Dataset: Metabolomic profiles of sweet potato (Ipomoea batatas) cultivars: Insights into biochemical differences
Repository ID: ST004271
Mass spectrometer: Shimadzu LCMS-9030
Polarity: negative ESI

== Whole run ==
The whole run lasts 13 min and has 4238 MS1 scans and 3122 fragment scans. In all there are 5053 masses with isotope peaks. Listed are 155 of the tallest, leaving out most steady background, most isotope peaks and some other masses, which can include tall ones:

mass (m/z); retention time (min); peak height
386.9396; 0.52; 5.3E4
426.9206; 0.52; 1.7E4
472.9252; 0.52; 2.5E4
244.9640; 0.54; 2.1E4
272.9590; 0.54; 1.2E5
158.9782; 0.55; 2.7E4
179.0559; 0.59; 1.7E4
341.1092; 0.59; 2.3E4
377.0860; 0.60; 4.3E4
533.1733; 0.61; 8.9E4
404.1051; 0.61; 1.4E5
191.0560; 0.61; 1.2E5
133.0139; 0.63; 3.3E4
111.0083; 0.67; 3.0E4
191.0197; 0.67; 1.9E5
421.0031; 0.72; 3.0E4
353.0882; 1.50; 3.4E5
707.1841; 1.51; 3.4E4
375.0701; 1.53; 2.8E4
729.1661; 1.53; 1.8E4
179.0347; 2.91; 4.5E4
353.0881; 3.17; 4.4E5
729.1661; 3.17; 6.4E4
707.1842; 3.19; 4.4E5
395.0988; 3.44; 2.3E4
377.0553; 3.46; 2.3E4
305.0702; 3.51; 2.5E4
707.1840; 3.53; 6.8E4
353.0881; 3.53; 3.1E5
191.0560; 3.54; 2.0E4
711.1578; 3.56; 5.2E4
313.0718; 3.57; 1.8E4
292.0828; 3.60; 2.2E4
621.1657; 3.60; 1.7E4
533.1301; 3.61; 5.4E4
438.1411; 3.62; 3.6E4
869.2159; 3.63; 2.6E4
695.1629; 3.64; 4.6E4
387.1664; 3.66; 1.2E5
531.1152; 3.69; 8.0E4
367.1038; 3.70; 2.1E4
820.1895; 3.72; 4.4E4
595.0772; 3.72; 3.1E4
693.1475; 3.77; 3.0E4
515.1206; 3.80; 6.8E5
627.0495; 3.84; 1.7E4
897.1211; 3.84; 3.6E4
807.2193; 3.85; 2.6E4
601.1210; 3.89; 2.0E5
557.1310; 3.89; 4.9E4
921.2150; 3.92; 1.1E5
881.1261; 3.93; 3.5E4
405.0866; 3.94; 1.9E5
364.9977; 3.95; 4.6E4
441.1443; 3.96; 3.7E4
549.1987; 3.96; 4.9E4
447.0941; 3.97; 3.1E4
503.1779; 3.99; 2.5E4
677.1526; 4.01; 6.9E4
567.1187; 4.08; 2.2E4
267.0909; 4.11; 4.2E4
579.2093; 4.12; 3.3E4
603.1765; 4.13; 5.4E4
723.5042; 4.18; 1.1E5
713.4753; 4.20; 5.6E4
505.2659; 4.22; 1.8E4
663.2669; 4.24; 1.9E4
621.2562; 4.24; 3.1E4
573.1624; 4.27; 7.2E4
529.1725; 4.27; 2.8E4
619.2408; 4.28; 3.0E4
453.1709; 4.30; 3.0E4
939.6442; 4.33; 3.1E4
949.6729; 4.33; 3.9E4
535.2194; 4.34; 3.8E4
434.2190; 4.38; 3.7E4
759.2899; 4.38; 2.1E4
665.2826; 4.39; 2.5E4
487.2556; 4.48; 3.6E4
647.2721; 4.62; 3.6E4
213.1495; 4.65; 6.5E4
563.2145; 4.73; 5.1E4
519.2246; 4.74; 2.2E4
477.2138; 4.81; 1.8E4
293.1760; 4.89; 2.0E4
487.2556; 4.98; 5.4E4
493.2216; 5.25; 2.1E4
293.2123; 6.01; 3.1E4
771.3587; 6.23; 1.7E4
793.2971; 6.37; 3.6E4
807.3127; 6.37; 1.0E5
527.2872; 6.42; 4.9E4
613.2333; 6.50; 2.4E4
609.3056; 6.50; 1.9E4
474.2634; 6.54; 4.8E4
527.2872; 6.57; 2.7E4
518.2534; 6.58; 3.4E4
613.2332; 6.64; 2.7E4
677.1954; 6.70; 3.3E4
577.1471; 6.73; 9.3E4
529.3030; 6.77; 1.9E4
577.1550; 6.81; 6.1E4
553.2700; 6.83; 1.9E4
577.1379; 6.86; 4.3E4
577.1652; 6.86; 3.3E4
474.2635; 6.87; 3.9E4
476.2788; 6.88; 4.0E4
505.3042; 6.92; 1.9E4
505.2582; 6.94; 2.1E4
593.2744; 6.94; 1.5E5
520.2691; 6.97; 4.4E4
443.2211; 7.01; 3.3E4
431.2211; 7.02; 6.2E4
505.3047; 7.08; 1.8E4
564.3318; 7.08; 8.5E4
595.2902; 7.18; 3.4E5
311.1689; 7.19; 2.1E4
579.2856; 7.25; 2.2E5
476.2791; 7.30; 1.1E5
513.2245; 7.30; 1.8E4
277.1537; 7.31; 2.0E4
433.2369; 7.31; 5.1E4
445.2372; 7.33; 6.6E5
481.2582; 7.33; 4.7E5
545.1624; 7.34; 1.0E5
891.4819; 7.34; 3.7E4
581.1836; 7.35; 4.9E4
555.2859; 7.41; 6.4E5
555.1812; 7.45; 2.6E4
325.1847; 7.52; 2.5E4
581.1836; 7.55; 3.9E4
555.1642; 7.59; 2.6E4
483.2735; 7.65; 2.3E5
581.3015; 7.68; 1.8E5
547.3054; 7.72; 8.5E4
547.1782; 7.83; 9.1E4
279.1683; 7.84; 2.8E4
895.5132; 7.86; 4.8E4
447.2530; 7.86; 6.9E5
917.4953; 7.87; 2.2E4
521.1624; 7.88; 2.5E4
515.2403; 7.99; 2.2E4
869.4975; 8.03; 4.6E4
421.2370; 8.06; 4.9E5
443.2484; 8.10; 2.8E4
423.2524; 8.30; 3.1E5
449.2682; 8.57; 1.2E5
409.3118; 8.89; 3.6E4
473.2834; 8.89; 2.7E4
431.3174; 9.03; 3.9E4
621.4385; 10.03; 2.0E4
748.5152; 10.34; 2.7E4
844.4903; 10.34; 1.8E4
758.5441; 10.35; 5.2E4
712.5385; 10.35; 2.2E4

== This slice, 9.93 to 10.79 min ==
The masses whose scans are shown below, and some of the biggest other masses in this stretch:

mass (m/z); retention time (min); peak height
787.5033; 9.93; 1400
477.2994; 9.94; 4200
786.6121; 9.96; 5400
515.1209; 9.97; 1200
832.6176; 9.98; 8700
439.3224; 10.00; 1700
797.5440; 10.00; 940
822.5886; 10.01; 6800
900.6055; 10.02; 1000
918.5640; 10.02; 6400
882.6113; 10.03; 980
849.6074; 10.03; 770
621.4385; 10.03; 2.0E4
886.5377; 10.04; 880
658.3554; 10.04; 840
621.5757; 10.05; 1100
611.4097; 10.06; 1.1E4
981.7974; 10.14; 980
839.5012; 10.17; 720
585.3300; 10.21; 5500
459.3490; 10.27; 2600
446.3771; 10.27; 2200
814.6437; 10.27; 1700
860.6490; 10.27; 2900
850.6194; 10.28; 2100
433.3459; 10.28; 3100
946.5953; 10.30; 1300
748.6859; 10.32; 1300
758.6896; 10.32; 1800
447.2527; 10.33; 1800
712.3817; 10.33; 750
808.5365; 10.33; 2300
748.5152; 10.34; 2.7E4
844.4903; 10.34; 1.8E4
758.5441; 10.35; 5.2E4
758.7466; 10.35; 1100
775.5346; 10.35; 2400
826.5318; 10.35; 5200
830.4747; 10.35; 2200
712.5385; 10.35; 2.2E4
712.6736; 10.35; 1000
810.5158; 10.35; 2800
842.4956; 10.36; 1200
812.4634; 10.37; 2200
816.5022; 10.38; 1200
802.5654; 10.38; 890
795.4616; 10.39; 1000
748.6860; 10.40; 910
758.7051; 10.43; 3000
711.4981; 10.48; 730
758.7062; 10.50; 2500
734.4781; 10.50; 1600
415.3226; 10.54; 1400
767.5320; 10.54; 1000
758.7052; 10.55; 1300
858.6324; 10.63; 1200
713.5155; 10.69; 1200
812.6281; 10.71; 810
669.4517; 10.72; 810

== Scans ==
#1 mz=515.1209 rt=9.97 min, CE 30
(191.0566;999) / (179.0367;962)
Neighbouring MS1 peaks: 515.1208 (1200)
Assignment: Isochlorogenic acid A, O=C(C=Cc1ccc(O)c(O)c1)OC1CC(O)(C(=O)O)CC(OC(=O)C=Cc2ccc(O)c(O)c2)C1O or a close isomer (C25H24O12, [M-H]-). Estimated probability 0.94.
Peak formulas, by exact mass:
- 191.0566 C7H11O6-
Possible structures for C25H24O12 [M-H]- (probability):
- Isochlorogenic acid A, O=C(C=Cc1ccc(O)c(O)c1)OC1CC(O)(C(=O)O)CC(OC(=O)C=Cc2ccc(O)c(O)c2)C1O 0.32
- Cynarin, O=C(C=Cc1ccc(O)c(O)c1)OC1CC(OC(=O)C=Cc2ccc(O)c(O)c2)(C(=O)O)CC(O)C1O 0.25
- 3,4-di-O-caffeoylquinic acid, O=C(C=Cc1ccc(O)c(O)c1)OC1CC(O)(C(=O)O)CC(O)C1OC(=O)C=Cc1ccc(O)c(O)c1 0.19
- O=C(C=Cc1ccc(O)c(O)c1)OC1CC(OC(=O)C=Cc2ccc(O)c(O)c2)C(O)C(O)(C(=O)O)C1 0.05
- 1,4-Dicaffeoylquinic acid, O=C(C=Cc1ccc(O)c(O)c1)OC1C(O)CC(OC(=O)C=Cc2ccc(O)c(O)c2)(C(=O)O)CC1O 0.05
- none of these 0.14

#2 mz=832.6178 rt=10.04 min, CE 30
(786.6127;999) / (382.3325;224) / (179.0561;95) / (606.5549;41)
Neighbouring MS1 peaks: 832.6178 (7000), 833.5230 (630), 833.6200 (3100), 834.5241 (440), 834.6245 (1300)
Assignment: The ion is C45H86NO12-. Estimated probability 1.00. Likely class: Fatty Acyls.
Peak formulas, by exact mass:
- 786.6127 C44H84NO10- (loss of CH2O2)
- 382.3325 C23H44NO3-
- 179.0561 C6H11O6-

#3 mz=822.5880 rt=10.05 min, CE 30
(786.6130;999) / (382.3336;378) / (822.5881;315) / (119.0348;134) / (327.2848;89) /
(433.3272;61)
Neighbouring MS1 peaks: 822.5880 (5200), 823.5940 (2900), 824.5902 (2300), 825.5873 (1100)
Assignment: Comes out with scan 2, and the two masses fit one molecule, C44H85NO10, as [M+HCOO]- there and [M+Cl]- here. Likely the lipid HexCer 38:1;O4 (C44H85NO10, [M+Cl]-). Another ion of the same compound would help confirm this. Estimated probability 0.74.
Peak formulas, by exact mass:
- 822.5881 precursor
- 786.6130 C44H84NO10- (loss of HCl)
- 382.3336 C23H44NO3-
- 119.0348 C4H7O4-

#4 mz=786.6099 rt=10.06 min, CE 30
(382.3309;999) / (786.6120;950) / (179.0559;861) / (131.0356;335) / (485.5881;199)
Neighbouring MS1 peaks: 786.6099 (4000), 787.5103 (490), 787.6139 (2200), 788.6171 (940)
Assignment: Comes out with scan 3, and together they fit one molecule, C44H85NO10, as [M+Cl]- there and [M-H]- here. Likely the lipid HexCer 38:1;O4 (C44H85NO10, [M-H]-). Estimated probability 0.81.
Peak formulas, by exact mass:
- 786.6120 precursor
- 382.3309 C23H44NO3-
- 179.0559 C6H11O6-
- 131.0356 C5H7O4-

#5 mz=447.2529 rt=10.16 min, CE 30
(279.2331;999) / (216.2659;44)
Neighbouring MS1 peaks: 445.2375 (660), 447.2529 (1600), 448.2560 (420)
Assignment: [M-H]- of C22H41O7P; a weak lead is CCCCCC=CCC=CCCCCCCCC(=O)OCC(O)COP(=O)(O)OC or something close to it. Estimated probability 0.51. Likely class: Glycerophospholipids. A better scan would help confirm this.
Peak formulas, by exact mass:
- 279.2331 C18H31O2-

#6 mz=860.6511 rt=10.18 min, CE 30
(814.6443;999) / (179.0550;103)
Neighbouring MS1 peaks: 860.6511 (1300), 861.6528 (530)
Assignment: The ion is C47H90NO12-. Estimated probability 1.00. Likely class: Sphingolipids.
Peak formulas, by exact mass:
- 814.6443 C46H88NO10- (loss of CH2O2)
- 179.0550 C6H11O6-

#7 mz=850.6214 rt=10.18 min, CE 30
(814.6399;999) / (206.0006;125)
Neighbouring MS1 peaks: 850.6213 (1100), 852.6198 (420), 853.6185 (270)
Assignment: Comes out with scan 6, and together they fit one molecule, C46H89NO10, as [M+HCOO]- there and [M+Cl]- here. That would make the ion C46H89ClNO10-.
Peak formulas, by exact mass:
- 814.6399 C46H88NO10- (loss of HCl)
- 206.0006 C10H5ClNO2-

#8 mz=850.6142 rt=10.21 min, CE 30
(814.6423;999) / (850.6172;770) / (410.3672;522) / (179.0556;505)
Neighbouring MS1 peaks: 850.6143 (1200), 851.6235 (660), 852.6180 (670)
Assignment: Comes out with scan 6, and the two masses fit one molecule, C46H89NO10, as [M+HCOO]- there and [M+Cl]- here. So this ion is probably C46H89ClNO10-.
Peak formulas, by exact mass:
- 850.6172 precursor
- 814.6423 C46H88NO10- (loss of HCl)
- 179.0556 C6H11O6-

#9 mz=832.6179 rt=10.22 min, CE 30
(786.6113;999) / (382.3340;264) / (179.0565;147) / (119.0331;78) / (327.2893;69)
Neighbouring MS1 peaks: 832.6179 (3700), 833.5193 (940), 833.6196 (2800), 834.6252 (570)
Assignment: Elutes with scan 3, and the two masses fit one molecule, C44H85NO10, as [M+Cl]- there and [M+HCOO]- here. That would make the ion C45H86NO12-.
Peak formulas, by exact mass:
- 786.6113 C44H84NO10- (loss of CH2O2)
- 382.3340 C23H44NO3-
- 327.2893 C20H39O3-
- 179.0565 C6H11O6-

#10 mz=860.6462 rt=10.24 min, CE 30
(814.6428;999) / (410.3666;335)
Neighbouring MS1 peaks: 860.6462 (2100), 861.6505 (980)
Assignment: Comes out with scan 7, and together they fit one molecule, C46H89NO10, as [M+Cl]- there and [M+HCOO]- here. So this ion is probably C47H90NO12-.
Peak formulas, by exact mass:
- 814.6428 C46H88NO10- (loss of CH2O2)

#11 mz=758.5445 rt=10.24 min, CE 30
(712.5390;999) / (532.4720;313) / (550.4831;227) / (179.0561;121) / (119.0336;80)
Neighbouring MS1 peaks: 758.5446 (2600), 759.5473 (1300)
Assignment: The ion is C41H76NO11-. Estimated probability 1.00. Likely class: Sphingolipids.
Peak formulas, by exact mass:
- 712.5390 C40H74NO9- (loss of CH2O2)
- 550.4831 C34H64NO4-
- 532.4720 C34H62NO3-
- 179.0561 C6H11O6-

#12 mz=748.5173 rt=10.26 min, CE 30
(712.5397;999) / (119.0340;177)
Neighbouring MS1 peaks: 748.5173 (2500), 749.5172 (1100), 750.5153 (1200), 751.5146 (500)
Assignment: Appears at about the same time as scan 11, and the two masses fit one molecule, C40H75NO9, as [M+HCOO]- there and [M+Cl]- here. Likely the lipid HexCer 34:2;O3 (C40H75NO9, [M+Cl]-). Another ion of the same compound would help confirm this. Estimated probability 0.77.
Peak formulas, by exact mass:
- 712.5397 C40H74NO9- (loss of HCl)
- 119.0340 C4H7O4-

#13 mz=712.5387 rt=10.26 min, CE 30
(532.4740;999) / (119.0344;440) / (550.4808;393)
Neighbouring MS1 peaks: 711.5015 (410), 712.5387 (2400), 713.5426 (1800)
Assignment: Elutes with scan 12, and together they fit one molecule, C40H75NO9, as [M+Cl]- there and [M-H]- here. The ion is then C40H74NO9-.
Peak formulas, by exact mass:
- 550.4808 C34H64NO4-
- 532.4740 C34H62NO3-
- 119.0344 C4H7O4-

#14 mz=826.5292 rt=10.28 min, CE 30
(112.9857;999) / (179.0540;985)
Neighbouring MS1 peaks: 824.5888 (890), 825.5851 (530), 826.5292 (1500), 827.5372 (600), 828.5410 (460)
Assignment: Appears at about the same time as scan 12, and the two masses fit one molecule, C40H75NO9, as [M+Cl]- there and [M+CF3COO]- here. Likely the lipid HexCer 34:2;O3 (C40H75NO9, [M+CF3COO]-). Another ion of the same compound would help confirm this. Estimated probability 0.75.
Peak formulas, by exact mass:
- 179.0540 C10H7F2N-•
- 112.9857 C2F3O2-

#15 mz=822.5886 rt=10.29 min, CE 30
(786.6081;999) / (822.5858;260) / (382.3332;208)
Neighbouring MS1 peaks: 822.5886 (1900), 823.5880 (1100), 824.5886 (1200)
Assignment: This mass peaks at the same time as that of scan 2, and the two masses fit one molecule, C44H85NO10, as [M+HCOO]- there and [M+Cl]- here. A weak lead: HexCer 38:1;O4, C44H85NO10, [M+Cl]-. Estimated probability 0.60.
Peak formulas, by exact mass:
- 822.5858 precursor
- 786.6081 C44H84NO10- (loss of HCl)
- 382.3332 C23H44NO3-

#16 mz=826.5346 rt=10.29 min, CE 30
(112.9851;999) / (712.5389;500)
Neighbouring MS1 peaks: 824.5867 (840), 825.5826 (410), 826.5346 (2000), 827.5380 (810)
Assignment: Appears at about the same time as scan 12, and together they fit one molecule, C40H75NO9, as [M+Cl]- there and [M+CF3COO]- here. Without that clue: The ion is C42H77NNaO13-. Another ion of the same compound would help confirm this. Estimated probability 0.92.
Peak formulas, by exact mass:
- 712.5389 C40H74NO9-
- 112.9851 C2H2NaO4-

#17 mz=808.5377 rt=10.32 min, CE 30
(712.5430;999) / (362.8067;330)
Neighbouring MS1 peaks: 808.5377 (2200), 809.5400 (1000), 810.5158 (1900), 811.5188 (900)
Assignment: Best ion formula, uncertain: C41H79NO12P-. A better scan would help confirm this.

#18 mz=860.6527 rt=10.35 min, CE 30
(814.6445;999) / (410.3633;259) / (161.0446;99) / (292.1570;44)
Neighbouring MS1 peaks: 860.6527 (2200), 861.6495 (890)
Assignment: Appears at about the same time as scan 7, and together they fit one molecule, C46H89NO10, as [M+Cl]- there and [M+HCOO]- here. So this ion is probably C47H90NO12-.
Peak formulas, by exact mass:
- 814.6445 C46H88NO10- (loss of CH2O2)
- 410.3633 C25H48NO3-
- 161.0446 C6H9O5-

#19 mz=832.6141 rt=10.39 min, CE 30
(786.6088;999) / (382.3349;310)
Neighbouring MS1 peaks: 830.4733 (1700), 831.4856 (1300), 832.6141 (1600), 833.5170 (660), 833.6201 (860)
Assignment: This mass peaks at the same time as that of scan 3, and together they fit one molecule, C44H85NO10, as [M+Cl]- there and [M+HCOO]- here. The ion is then C45H86NO12-.
Peak formulas, by exact mass:
- 786.6088 C44H84NO10- (loss of CH2O2)

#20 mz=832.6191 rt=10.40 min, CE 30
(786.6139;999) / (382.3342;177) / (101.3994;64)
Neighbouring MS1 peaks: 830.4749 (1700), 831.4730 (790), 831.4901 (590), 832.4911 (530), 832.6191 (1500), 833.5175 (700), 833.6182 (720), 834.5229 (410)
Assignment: This mass peaks at the same time as that of scan 3, and together they fit one molecule, C44H85NO10, as [M+Cl]- there and [M+HCOO]- here. That would make the ion C45H86NO12-.

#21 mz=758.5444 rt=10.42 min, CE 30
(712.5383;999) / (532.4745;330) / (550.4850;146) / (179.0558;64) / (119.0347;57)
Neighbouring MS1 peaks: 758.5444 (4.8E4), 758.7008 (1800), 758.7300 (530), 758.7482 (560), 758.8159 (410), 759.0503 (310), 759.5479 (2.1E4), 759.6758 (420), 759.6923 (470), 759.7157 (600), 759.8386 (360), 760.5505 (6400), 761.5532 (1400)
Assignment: Appears at about the same time as scan 12, and the two masses fit one molecule, C40H75NO9, as [M+Cl]- there and [M+HCOO]- here. That would make the ion C41H76NO11-.
Peak formulas, by exact mass:
- 712.5383 C40H74NO9- (loss of CH2O2)
- 550.4850 C34H64NO4-
- 532.4745 C34H62NO3-
- 179.0558 C6H11O6-
- 119.0347 C4H7O4-

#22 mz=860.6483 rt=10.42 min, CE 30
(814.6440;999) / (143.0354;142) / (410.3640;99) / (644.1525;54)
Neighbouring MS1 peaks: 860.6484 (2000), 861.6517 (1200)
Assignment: This mass peaks at the same time as that of scan 7, and the two masses fit one molecule, C46H89NO10, as [M+Cl]- there and [M+HCOO]- here. The ion is then C47H90NO12-.
Peak formulas, by exact mass:
- 814.6440 C46H88NO10- (loss of CH2O2)
- 410.3640 C25H48NO3-
- 143.0354 C6H7O4-

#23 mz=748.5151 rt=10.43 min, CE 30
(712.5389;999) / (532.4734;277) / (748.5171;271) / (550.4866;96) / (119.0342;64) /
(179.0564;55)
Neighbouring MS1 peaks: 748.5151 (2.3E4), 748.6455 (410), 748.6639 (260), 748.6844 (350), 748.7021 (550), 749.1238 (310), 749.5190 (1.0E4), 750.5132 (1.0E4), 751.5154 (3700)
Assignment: Appears at about the same time as scan 11, and the two masses fit one molecule, C40H75NO9, as [M+HCOO]- there and [M+Cl]- here. That would make the ion C40H75ClNO9-.
Peak formulas, by exact mass:
- 748.5171 precursor
- 712.5389 C40H74NO9- (loss of HCl)
- 532.4734 C34H62NO3-
- 179.0564 C6H11O6-
- 119.0342 C4H7O4-

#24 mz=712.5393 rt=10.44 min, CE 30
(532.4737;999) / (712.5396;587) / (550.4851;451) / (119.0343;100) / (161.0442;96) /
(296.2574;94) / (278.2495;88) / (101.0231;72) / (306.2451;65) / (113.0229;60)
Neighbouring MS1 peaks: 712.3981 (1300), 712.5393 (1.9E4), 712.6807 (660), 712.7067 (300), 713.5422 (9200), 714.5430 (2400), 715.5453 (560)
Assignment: Comes out with scan 12, and the two masses fit one molecule, C40H75NO9, as [M+Cl]- there and [M-H]- here. So this ion is probably C40H74NO9-.
Peak formulas, by exact mass:
- 712.5396 precursor
- 550.4851 C34H64NO4-
- 532.4737 C34H62NO3-
- 306.2451 C19H32NO2-
- 296.2574 C18H34NO2-
- 278.2495 C18H32NO-
- 119.0343 C4H7O4-

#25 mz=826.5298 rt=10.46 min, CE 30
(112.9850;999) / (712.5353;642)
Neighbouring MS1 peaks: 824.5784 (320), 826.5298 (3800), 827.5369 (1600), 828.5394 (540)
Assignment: This mass peaks at the same time as that of scan 12, and the two masses fit one molecule, C40H75NO9, as [M+Cl]- there and [M+CF3COO]- here. Going by this scan only: The ion is C42H77NNaO13-. Another ion of the same compound would help confirm this. Estimated probability 0.97.
Peak formulas, by exact mass:
- 112.9850 C2H2NaO4-

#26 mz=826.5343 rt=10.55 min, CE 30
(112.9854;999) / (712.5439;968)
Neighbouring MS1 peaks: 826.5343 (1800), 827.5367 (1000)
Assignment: This mass peaks at the same time as that of scan 12, and together they fit one molecule, C40H75NO9, as [M+Cl]- there and [M+CF3COO]- here. Without that clue: Best ion formula, uncertain: C42H77NNaO13-. Another ion of the same compound would help confirm this. Estimated probability 0.79.
Peak formulas, by exact mass:
- 112.9854 C2H2NaO4-

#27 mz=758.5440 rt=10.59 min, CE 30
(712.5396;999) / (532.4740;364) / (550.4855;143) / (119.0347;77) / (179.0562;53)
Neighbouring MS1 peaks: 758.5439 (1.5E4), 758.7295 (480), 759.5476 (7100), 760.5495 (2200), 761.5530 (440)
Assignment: This mass peaks at the same time as that of scan 12, and together they fit one molecule, C40H75NO9, as [M+Cl]- there and [M+HCOO]- here. So this ion is probably C41H76NO11-.
Peak formulas, by exact mass:
- 712.5396 C40H74NO9- (loss of CH2O2)
- 550.4855 C34H64NO4-
- 532.4740 C34H62NO3-
- 179.0562 C6H11O6-
- 119.0347 C4H7O4-

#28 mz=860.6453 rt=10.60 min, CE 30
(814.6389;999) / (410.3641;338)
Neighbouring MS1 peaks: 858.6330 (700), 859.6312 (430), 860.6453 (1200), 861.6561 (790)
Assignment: This mass peaks at the same time as that of scan 7, and together they fit one molecule, C46H89NO10, as [M+Cl]- there and [M+HCOO]- here. The ion is then C47H90NO12-.
Peak formulas, by exact mass:
- 814.6389 C46H88NO10- (loss of CH2O2)
- 410.3641 C25H48NO3-

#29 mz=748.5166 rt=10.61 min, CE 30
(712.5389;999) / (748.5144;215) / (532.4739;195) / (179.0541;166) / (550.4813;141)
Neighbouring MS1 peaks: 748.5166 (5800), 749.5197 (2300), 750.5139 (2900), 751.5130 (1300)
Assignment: This mass peaks at the same time as that of scan 11, and together they fit one molecule, C40H75NO9, as [M+HCOO]- there and [M+Cl]- here. The ion is then C40H75ClNO9-.
Peak formulas, by exact mass:
- 748.5144 precursor
- 712.5389 C40H74NO9- (loss of HCl)
- 550.4813 C34H64NO4-
- 532.4739 C34H62NO3-

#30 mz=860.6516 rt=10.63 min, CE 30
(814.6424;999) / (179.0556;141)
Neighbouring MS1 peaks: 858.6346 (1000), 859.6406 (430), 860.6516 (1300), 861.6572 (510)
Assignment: This mass peaks at the same time as that of scan 7, and the two masses fit one molecule, C46H89NO10, as [M+Cl]- there and [M+HCOO]- here. So this ion is probably C47H90NO12-.
Peak formulas, by exact mass:
- 814.6424 C46H88NO10- (loss of CH2O2)
- 179.0556 C6H11O6-

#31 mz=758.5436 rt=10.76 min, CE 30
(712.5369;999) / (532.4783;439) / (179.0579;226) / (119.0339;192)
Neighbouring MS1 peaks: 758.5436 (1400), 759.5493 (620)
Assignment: This mass peaks at the same time as that of scan 12, and the two masses fit one molecule, C40H75NO9, as [M+Cl]- there and [M+HCOO]- here. The ion is then C41H76NO11-.
Peak formulas, by exact mass:
- 712.5369 C40H74NO9- (loss of CH2O2)
- 179.0579 C9H9NO3-•
- 119.0339 C4H7O4-

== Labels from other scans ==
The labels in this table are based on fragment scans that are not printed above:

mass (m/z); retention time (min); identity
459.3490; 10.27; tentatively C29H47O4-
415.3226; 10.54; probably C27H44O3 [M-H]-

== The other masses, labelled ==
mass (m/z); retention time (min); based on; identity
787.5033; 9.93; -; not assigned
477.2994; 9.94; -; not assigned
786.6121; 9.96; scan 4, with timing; probably [M-H]- of the molecule that gives 822.5886 (likely HexCer 38:1;O4)
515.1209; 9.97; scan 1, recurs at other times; Isochlorogenic acid A or an isomer, C25H24O12 [M-H]- (perhaps background, or a peak's tail)
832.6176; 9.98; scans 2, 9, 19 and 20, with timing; probably [M+HCOO]- of the molecule that gives 822.5886 (likely HexCer 38:1;O4)
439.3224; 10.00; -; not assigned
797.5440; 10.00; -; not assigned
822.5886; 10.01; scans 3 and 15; likely HexCer 38:1;O4, C44H85NO10 [M+Cl]-
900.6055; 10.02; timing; probably [M+CF3COO]- of the molecule that gives 822.5886 (likely HexCer 38:1;O4)
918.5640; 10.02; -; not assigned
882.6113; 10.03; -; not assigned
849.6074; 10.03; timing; probably [M+NO3]- of the molecule that gives 822.5886 (likely HexCer 38:1;O4)
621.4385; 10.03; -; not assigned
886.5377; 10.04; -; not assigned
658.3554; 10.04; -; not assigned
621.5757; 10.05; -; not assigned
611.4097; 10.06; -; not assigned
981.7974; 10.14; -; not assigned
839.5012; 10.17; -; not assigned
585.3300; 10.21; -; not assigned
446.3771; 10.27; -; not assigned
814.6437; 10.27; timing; probably [M-H]- of the molecule that gives 850.6194 (C46H89NO10)
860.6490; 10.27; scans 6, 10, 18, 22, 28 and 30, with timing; probably [M+HCOO]- of the molecule that gives 850.6194 (C46H89NO10)
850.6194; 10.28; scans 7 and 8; probably C46H89NO10 [M+Cl]-
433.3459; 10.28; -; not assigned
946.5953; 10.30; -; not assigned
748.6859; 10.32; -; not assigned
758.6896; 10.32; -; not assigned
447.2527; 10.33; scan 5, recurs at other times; tentatively CCCCCC=CCC=CCCCCCCCC(=O)OCC(O)COP(=O)(O)OC or an isomer, C22H41O7P [M-H]- (perhaps background, or a peak's tail)
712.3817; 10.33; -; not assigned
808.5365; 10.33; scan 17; tentatively C41H79NO12P-, which with 816.5022 fits [M+CH3COO]- of C39H76NO10P
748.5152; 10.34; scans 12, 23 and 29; likely HexCer 34:2;O3, C40H75NO9 [M+Cl]-
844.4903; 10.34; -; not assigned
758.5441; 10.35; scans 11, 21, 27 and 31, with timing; probably [M+HCOO]- of the molecule that gives 748.5152 (likely HexCer 34:2;O3)
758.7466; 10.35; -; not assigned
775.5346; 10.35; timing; probably [M+NO3]- of the molecule that gives 748.5152 (likely HexCer 34:2;O3)
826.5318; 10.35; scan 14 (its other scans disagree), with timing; probably [M+CF3COO]- of the molecule that gives 748.5152 (likely HexCer 34:2;O3)
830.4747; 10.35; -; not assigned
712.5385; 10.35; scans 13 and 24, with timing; probably [M-H]- of the molecule that gives 748.5152 (likely HexCer 34:2;O3)
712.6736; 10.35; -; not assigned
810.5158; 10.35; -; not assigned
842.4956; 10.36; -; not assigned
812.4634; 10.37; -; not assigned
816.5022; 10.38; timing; probably [M-H+HCOONa]- of the molecule that gives 808.5365 (tentatively C39H76NO10P)
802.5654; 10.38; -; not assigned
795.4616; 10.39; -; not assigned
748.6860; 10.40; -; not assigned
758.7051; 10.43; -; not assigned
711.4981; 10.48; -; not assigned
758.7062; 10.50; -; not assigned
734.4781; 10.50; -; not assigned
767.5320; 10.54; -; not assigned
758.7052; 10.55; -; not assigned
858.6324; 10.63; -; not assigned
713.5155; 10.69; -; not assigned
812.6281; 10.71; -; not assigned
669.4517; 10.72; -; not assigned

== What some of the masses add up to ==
- At 10.01 min, 5 masses probably come from one molecule, likely HexCer 38:1;O4 (C44H85NO10): 822.5886 [M+Cl]-, 786.6121 [M-H]-, 832.6176 [M+HCOO]-, 849.6074 [M+NO3]- and 900.6055 [M+CF3COO]-.
- At 10.28 min, 3 masses probably come from one molecule, C46H89NO10: 850.6194 [M+Cl]-, 814.6437 [M-H]- and 860.6490 [M+HCOO]-.
- At 10.33 min, 2 masses probably come from one molecule, C39H76NO10P: 808.5365 [M+CH3COO]- and 816.5022 [M-H+HCOONa]-.
- At 10.34 min, 5 masses probably come from one molecule, likely HexCer 34:2;O3 (C40H75NO9): 748.5152 [M+Cl]-, 712.5385 [M-H]-, 758.5441 [M+HCOO]-, 775.5346 [M+NO3]- and 826.5318 [M+CF3COO]-.